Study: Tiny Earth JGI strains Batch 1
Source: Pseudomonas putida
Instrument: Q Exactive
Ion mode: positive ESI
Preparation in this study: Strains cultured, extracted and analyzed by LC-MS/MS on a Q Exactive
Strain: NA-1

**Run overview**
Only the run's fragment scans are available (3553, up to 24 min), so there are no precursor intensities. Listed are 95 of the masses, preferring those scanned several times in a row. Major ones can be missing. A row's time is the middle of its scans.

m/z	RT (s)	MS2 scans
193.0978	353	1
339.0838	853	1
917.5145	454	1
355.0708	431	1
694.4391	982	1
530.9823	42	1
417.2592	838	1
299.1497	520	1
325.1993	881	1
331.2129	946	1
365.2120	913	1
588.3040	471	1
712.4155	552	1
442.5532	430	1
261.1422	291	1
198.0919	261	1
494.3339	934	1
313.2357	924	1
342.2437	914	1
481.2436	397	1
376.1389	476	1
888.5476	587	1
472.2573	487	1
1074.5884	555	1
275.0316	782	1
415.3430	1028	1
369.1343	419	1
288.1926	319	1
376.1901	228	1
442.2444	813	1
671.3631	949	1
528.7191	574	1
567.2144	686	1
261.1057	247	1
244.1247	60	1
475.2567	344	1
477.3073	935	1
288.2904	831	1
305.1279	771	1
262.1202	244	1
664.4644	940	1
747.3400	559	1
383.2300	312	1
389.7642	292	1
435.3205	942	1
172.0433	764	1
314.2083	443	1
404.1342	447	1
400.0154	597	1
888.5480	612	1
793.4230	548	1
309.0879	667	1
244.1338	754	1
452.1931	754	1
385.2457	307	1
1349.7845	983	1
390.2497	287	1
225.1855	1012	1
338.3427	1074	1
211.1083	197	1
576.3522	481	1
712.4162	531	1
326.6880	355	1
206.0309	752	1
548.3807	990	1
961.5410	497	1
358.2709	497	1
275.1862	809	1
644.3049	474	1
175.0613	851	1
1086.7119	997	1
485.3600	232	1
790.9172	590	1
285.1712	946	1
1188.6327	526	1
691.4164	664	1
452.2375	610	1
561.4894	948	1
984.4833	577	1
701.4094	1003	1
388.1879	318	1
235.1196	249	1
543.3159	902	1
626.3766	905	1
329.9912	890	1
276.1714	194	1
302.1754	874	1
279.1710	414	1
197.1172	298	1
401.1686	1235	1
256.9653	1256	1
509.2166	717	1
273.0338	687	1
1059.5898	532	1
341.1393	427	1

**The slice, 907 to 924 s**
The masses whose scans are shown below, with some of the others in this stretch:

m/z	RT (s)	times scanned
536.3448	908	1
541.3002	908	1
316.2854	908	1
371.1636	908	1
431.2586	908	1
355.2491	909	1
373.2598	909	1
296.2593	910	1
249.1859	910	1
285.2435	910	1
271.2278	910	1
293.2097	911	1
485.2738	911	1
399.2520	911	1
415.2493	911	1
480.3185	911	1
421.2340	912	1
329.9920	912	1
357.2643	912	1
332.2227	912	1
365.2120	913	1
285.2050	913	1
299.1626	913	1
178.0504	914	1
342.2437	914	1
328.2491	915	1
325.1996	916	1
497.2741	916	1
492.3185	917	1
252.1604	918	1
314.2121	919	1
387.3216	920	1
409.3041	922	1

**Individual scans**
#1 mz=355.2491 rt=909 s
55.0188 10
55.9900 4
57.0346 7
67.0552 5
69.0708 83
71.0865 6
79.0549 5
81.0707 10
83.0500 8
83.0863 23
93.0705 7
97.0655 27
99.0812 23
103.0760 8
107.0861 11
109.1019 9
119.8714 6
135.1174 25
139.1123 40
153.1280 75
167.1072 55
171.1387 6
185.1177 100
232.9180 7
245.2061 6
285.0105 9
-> C20H35O5+; most likely C20H34O5 as [M+H]+. No structure assigned. Confidence 0.72.
Annotated peaks: 185.1177 = C10H17O3+ loss of C10H18O2; 171.1387 = C10H19O2+ loss of C10H16O3; 167.1072 = C10H15O2+ loss of C10H20O3; 153.1280 = C10H17O+; 139.1123 = C9H15O+; 135.1174 = C10H15+; 109.1019 = C8H13+; 107.0861 = C8H11+; 103.0760 = C5H11O2+; 99.0812 = C6H11O+; 97.0655 = C6H9O+; 93.0705 = C7H9+; 83.0863 = C6H11+; 83.0500 = C5H7O+; 81.0707 = C6H9+; 79.0549 = C6H7+; 71.0865 = C5H11+; 69.0708 = C5H9+; 67.0552 = C5H7+; 57.0346 = C3H5O+; 55.0188 = C3H3O+

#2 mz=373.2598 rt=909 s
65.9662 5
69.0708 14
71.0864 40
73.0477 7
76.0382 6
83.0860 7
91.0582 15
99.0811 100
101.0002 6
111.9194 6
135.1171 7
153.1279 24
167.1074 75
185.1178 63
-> C20H37O6+; most likely C20H36O6 as [M+H]+. No structure assigned. Confidence 0.79.
Annotated peaks: 185.1178 = C10H17O3+ loss of C10H20O3; 167.1074 = C10H15O2+; 153.1279 = C10H17O+; 135.1171 = C10H15+; 99.0811 = C6H11O+; 83.0860 = C6H11+; 71.0864 = C5H11+; 69.0708 = C5H9+

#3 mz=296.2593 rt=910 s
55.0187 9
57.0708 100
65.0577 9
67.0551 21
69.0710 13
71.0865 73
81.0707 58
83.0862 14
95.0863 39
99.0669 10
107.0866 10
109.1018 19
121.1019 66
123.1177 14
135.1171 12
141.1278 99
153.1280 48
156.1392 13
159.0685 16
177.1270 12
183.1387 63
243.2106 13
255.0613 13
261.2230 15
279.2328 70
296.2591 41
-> The ion is C18H34NO2+. Confidence 1.00.
Annotated peaks: 296.2591 = precursor; 279.2328 = C18H31O2+ loss of NH3; 261.2230 = C18H29O+ loss of H2O + NH3; 183.1387 = C11H19O2+ loss of C7H15N; 156.1392 = C9H18NO+ loss of C9H16O; 153.1280 = C10H17O+ loss of C8H17NO; 141.1278 = C9H17O+ loss of C9H17NO; 135.1171 = C10H15+ loss of C8H19NO2; 123.1177 = C9H15+ loss of C9H19NO2; 121.1019 = C9H13+ loss of C9H21NO2; 109.1018 = C8H13+ loss of C10H21NO2; 107.0866 = C8H11+ loss of C10H23NO2; 95.0863 = C7H11+; 83.0862 = C6H11+; 81.0707 = C6H9+; 71.0865 = C5H11+; 69.0710 = C5H9+; 67.0551 = C5H7+; 57.0708 = C4H9+; 55.0187 = C3H3O+

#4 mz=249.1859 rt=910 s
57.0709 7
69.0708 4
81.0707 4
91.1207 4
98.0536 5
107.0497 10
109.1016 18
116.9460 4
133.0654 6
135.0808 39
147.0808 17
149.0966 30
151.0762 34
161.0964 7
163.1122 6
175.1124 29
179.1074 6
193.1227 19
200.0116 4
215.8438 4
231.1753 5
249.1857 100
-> The ion is C16H25O2+. Confidence 1.00.
Annotated peaks: 249.1857 = precursor; 231.1753 = C16H23O+ loss of H2O; 193.1227 = C12H17O2+ loss of C4H8; 179.1074 = C11H15O2+ loss of C5H10; 175.1124 = C12H15O+ loss of C4H10O; 163.1122 = C11H15O+ loss of C5H10O; 161.0964 = C11H13O+ loss of C5H12O; 151.0762 = C9H11O2+ loss of C7H14; 149.0966 = C10H13O+ loss of C6H12O; 147.0808 = C10H11O+ loss of C6H14O; 135.0808 = C9H11O+ loss of C7H14O; 133.0654 = C9H9O+ loss of C7H16O; 109.1016 = C8H13+ loss of C8H12O2; 107.0497 = C7H7O+ loss of C9H18O; 81.0707 = C6H9+ loss of C10H16O2; 69.0708 = C5H9+ loss of C11H16O2; 57.0709 = C4H9+ loss of C12H16O2

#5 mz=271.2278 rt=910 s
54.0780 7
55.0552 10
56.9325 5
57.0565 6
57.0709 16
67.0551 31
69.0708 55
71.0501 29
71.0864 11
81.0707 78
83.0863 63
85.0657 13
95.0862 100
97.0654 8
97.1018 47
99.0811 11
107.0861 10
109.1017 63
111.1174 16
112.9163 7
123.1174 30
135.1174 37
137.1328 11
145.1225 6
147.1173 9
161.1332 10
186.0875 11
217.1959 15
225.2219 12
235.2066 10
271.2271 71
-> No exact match. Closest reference: 8-hydroxy-8-(3-octyloxiran-2-yl)octanoic acid, CCCCCCCCC1OC1C(O)CCCCCCC(=O)O ([M+H]+ 315.2530), shifted by -44.0262 (-C2H4O). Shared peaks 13, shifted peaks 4. Likely C16H30O3, observed as [M+H]+. The link is tentative.
Annotated peaks: 271.2271 = precursor; 235.2066 = C16H27O+ loss of 2 H2O; 217.1959 = C16H25+ loss of 3 H2O; 137.1328 = C10H17+ loss of C6H14O3; 135.1174 = C10H15+; 123.1174 = C9H15+ loss of C7H16O3; 111.1174 = C8H15+ loss of C8H16O3; 109.1017 = C8H13+ loss of C8H18O3; 107.0861 = C8H11+; 97.1018 = C7H13+ loss of C9H18O3; 95.0862 = C7H11+ loss of C9H20O3; 83.0863 = C6H11+ loss of C10H20O3; 81.0707 = C6H9+ loss of C10H22O3; 71.0864 = C5H11+; 69.0708 = C5H9+; 67.0551 = C5H7+; 57.0709 = C4H9+; 55.0552 = C4H7+

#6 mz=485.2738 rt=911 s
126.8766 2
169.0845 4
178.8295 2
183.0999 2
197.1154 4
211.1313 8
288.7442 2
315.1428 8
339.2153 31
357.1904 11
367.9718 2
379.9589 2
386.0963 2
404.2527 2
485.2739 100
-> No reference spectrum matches. Tentative formulas, best first: C23H42NaO9+ 0.44. Neutral losses: C6H10O4 to 339.2153.

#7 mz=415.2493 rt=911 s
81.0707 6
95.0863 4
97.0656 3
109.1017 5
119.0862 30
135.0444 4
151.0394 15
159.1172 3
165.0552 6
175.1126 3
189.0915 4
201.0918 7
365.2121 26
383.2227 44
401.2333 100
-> The ion is C25H35O5+. Confidence 1.00.
Annotated peaks: 401.2333 = C24H33O5+ loss of CH2; 383.2227 = C24H31O4+ loss of CH4O; 365.2121 = C24H29O3+; 201.0918 = C13H13O2+; 165.0552 = C9H9O3+; 151.0394 = C8H7O3+; 135.0444 = C8H7O2+; 119.0862 = C9H11+; 109.1017 = C8H13+; 95.0863 = C7H11+; 81.0707 = C6H9+

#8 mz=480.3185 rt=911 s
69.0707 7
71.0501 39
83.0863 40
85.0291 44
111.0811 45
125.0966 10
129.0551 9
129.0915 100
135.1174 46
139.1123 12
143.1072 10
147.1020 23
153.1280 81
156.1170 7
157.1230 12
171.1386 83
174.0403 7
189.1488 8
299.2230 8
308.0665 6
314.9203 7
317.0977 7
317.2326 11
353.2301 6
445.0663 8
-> Best ion formula, uncertain: C23H46NO9+. Confidence 0.61.
Annotated peaks: 317.2326 = C17H33O5+ loss of C6H13NO4; 299.2230 = C17H31O4+ loss of C6H15NO5; 189.1488 = C10H21O3+; 174.0403 = C6H8NO5+; 171.1386 = C10H19O2+; 157.1230 = C9H17O2+; 153.1280 = C10H17O+; 147.1020 = C7H15O3+; 143.1072 = C8H15O2+; 139.1123 = C9H15O+; 135.1174 = C10H15+; 129.0915 = C7H13O2+; 129.0551 = C6H9O3+; 125.0966 = C8H13O+; 111.0811 = C7H11O+; 85.0291 = C4H5O2+; 83.0863 = C6H11+; 71.0501 = C4H7O+; 69.0707 = C5H9+

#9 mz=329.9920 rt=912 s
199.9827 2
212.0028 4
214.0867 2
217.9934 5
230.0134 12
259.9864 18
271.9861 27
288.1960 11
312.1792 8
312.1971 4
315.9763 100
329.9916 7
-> Likely inorganic or metal-containing ion. Confidence 0.80.

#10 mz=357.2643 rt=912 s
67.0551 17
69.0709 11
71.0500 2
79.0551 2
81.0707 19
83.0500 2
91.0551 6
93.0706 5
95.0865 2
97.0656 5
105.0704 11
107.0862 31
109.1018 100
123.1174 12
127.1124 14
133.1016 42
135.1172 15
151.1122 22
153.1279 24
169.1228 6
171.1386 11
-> C20H37O5+; most likely C20H36O5 as [M+H]+. No structure assigned. Confidence 0.72.
Annotated peaks: 171.1386 = C10H19O2+ loss of C10H18O3; 169.1228 = C10H17O2+ loss of C10H20O3; 153.1279 = C10H17O+; 151.1122 = C10H15O+; 135.1172 = C10H15+; 133.1016 = C10H13+; 127.1124 = C8H15O+; 123.1174 = C9H15+; 109.1018 = C8H13+; 107.0862 = C8H11+; 105.0704 = C8H9+; 97.0656 = C6H9O+; 93.0706 = C7H9+; 91.0551 = C7H7+; 81.0707 = C6H9+; 69.0709 = C5H9+; 67.0551 = C5H7+

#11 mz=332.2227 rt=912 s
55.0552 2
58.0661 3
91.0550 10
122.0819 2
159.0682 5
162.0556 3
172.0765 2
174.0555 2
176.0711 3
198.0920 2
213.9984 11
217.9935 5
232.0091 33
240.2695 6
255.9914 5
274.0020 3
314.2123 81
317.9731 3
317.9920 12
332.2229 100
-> The ion is C20H30NO3+. Confidence 0.92.
Annotated peaks: 332.2229 = precursor; 314.2123 = C20H28NO2+ loss of H2O; 176.0711 = C10H10NO2+ loss of C10H20O; 162.0556 = C9H8NO2+ loss of C11H22O; 91.0550 = C7H7+; 58.0661 = C3H8N+

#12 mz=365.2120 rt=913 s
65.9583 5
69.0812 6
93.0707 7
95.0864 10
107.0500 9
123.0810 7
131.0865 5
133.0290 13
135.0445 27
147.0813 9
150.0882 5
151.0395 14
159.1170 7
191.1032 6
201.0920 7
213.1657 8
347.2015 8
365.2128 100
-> The ion is C24H29O3+. Confidence 0.98.
Annotated peaks: 365.2128 = precursor; 347.2015 = C24H27O2+ loss of H2O; 213.1657 = C16H21+ loss of C8H8O3; 201.0920 = C13H13O2+ loss of C11H16O; 159.1170 = C12H15+; 151.0395 = C8H7O3+; 147.0813 = C10H11O+; 135.0445 = C8H7O2+; 133.0290 = C8H5O2+; 131.0865 = C10H11+; 123.0810 = C8H11O+; 107.0500 = C7H7O+; 95.0864 = C7H11+; 93.0707 = C7H9+

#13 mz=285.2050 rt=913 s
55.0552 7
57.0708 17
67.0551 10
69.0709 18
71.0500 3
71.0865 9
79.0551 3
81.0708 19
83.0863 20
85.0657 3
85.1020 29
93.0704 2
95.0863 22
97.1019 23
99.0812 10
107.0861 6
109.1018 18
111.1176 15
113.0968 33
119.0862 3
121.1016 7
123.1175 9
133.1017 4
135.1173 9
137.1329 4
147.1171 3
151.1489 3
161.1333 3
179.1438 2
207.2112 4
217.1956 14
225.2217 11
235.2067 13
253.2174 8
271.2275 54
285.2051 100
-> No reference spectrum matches. No confident formula. By mass alone: 151.1489 C11H19+, 137.1329 C10H17+, 135.1173 C10H15+, 123.1175 C9H15+, 121.1016 C9H13+, 113.0968 C7H13O+, 111.1176 C8H15+, 109.1018 C8H13+, 107.0861 C8H11+, 99.0812 C6H11O+, 97.1019 C7H13+, 95.0863 C7H11+, 85.1020 C6H13+, 83.0863 C6H11+, 81.0708 C6H9+.

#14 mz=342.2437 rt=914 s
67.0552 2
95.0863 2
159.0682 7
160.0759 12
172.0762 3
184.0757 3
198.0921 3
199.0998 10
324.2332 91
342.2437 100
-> C22H32NO2+; most likely C22H31NO2 as [M+H]+. No structure assigned. Confidence 0.80. Likely class: Quinolines and derivatives.
Annotated peaks: 342.2437 = precursor; 324.2332 = C22H30NO+ loss of H2O; 199.0998 = C13H13NO+•; 160.0759 = C10H10NO+ loss of C12H22O

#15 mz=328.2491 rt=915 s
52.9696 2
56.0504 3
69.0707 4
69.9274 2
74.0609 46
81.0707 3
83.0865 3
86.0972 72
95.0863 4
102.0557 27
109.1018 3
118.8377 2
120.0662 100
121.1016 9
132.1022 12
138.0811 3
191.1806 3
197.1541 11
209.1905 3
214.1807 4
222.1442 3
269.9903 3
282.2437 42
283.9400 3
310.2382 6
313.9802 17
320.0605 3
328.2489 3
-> A weak lead: FA 14:1 amide of threonine, C18H33NO4, [M+H]+. Confidence 0.51.
Annotated peaks: 328.2489 = precursor; 310.2382 = C18H32NO3+ loss of H2O; 282.2437 = C17H32NO2+ loss of CH2O2; 197.1541 = C12H21O2+ loss of C6H13NO2; 132.1022 = C6H14NO2+ loss of C12H20O2; 121.1016 = C9H13+; 120.0662 = C4H10NO3+; 102.0557 = C4H8NO2+; 86.0972 = C5H12N+; 74.0609 = C3H8NO+

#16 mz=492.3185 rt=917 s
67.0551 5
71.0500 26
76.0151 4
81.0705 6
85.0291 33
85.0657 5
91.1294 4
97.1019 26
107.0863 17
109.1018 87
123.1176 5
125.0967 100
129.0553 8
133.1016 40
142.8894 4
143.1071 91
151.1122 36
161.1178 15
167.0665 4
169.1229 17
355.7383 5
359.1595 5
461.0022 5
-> Best ion formula, uncertain: C24H46NO9+. Confidence 0.61.
Annotated peaks: 169.1229 = C10H17O2+; 161.1178 = C8H17O3+; 151.1122 = C10H15O+; 143.1071 = C8H15O2+; 133.1016 = C10H13+; 129.0553 = C6H9O3+; 125.0967 = C8H13O+; 123.1176 = C9H15+; 109.1018 = C8H13+; 107.0863 = C8H11+; 97.1019 = C7H13+; 85.0657 = C5H9O+; 85.0291 = C4H5O2+; 81.0705 = C6H9+; 71.0500 = C4H7O+; 67.0551 = C5H7+

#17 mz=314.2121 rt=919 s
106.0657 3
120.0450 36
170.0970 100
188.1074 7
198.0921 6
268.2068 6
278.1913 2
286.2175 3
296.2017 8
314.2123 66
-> C20H28NO2+; most likely C20H27NO2 as [M+H]+. No structure assigned. Confidence 0.79.
Annotated peaks: 314.2123 = precursor; 296.2017 = C20H26NO+ loss of H2O; 268.2068 = C19H26N+ loss of CH2O2; 198.0921 = C13H12NO+ loss of C7H16O; 188.1074 = C12H14NO+ loss of C8H14O; 170.0970 = C12H12N+ loss of C8H16O2; 120.0450 = C7H6NO+ loss of C13H22O

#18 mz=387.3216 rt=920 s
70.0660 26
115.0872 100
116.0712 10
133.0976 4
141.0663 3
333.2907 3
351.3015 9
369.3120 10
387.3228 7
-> Level 3: C21H42N2O4 | [M+H]+ | 3-hydroxyhexadecanoyl ornithine or isomer | CCCCCCCCCCCCCC(O)CC(=O)NC(CCCN)C(=O)O Alternative with the same formula: (3-hydroxypentadecanoyl)lysine.
Annotated peaks: 387.3228 = precursor; 369.3120 = C21H41N2O3+ loss of H2O; 351.3015 = C21H39N2O2+ loss of 2 H2O; 133.0976 = C5H13N2O2+; 116.0712 = C5H10NO2+; 115.0872 = C5H11N2O+; 70.0660 = C4H8N+

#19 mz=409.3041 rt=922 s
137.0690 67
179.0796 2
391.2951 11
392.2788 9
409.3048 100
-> Appears at about the same time as scan 18, and together they fit one molecule, C21H42N2O4, as [M+H]+ there and [M+Na]+ here. So this ion is probably C21H42N2NaO4+.
Annotated peaks: 409.3048 = precursor; 392.2788 = C21H39NNaO4+ loss of NH3; 391.2951 = C21H40N2NaO3+ loss of H2O; 137.0690 = C5H10N2NaO+

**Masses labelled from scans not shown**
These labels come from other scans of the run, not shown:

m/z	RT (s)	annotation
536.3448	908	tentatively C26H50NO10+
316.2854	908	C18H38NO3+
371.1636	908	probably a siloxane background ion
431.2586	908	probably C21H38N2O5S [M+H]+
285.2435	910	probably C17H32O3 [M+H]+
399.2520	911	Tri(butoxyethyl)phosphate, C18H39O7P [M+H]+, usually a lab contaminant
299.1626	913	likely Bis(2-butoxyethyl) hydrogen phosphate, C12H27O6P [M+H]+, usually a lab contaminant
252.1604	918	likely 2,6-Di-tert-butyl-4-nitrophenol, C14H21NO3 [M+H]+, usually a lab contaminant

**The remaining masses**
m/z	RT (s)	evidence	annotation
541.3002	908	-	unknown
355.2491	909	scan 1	probably C20H34O5 [M+H]+
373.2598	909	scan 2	probably C20H36O6 [M+H]+
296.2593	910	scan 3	C18H34NO2+
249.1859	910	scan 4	C16H25O2+
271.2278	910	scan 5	probably C16H30O3 [M+H]+
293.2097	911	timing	probably [M+Na]+ of the molecule that gives 271.2278 (C16H30O3)
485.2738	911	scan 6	unknown
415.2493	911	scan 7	C25H35O5+
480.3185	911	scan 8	tentatively C23H46NO9+
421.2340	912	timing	probably [M+Na]+ of the molecule that gives 399.2520 (Tri(butoxyethyl)phosphate), usually a lab contaminant
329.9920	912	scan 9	probably an inorganic or metal-containing ion
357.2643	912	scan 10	probably C20H36O5 [M+H]+
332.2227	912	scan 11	C20H30NO3+
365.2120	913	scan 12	C24H29O3+
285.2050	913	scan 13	unknown
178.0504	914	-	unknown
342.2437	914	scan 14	probably C22H31NO2 [M+H]+
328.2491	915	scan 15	tentatively FA 14:1 amide of threonine, C18H33NO4 [M+H]+
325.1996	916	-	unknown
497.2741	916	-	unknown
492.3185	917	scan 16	tentatively C24H46NO9+
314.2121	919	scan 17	probably C20H27NO2 [M+H]+
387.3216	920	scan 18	tentatively 3-hydroxyhexadecanoyl ornithine or an isomer, C21H42N2O4 [M+H]+
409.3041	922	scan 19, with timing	probably [M+Na]+ of the molecule that gives 387.3216 (tentatively 3-hydroxyhexadecanoyl ornithine or an isomer)

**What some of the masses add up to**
- At 910 s, 2 masses probably come from one molecule, C16H30O3: 271.2278 [M+H]+ and 293.2097 [M+Na]+.
- At 911 s, 2 masses probably come from one molecule, Tri(butoxyethyl)phosphate (C18H39O7P), usually a lab contaminant: 399.2520 [M+H]+ and 421.2340 [M+Na]+.
- At 920 s, 2 masses probably come from one molecule, tentatively 3-hydroxyhexadecanoyl ornithine or an isomer (C21H42N2O4): 387.3216 [M+H]+ and 409.3041 [M+Na]+.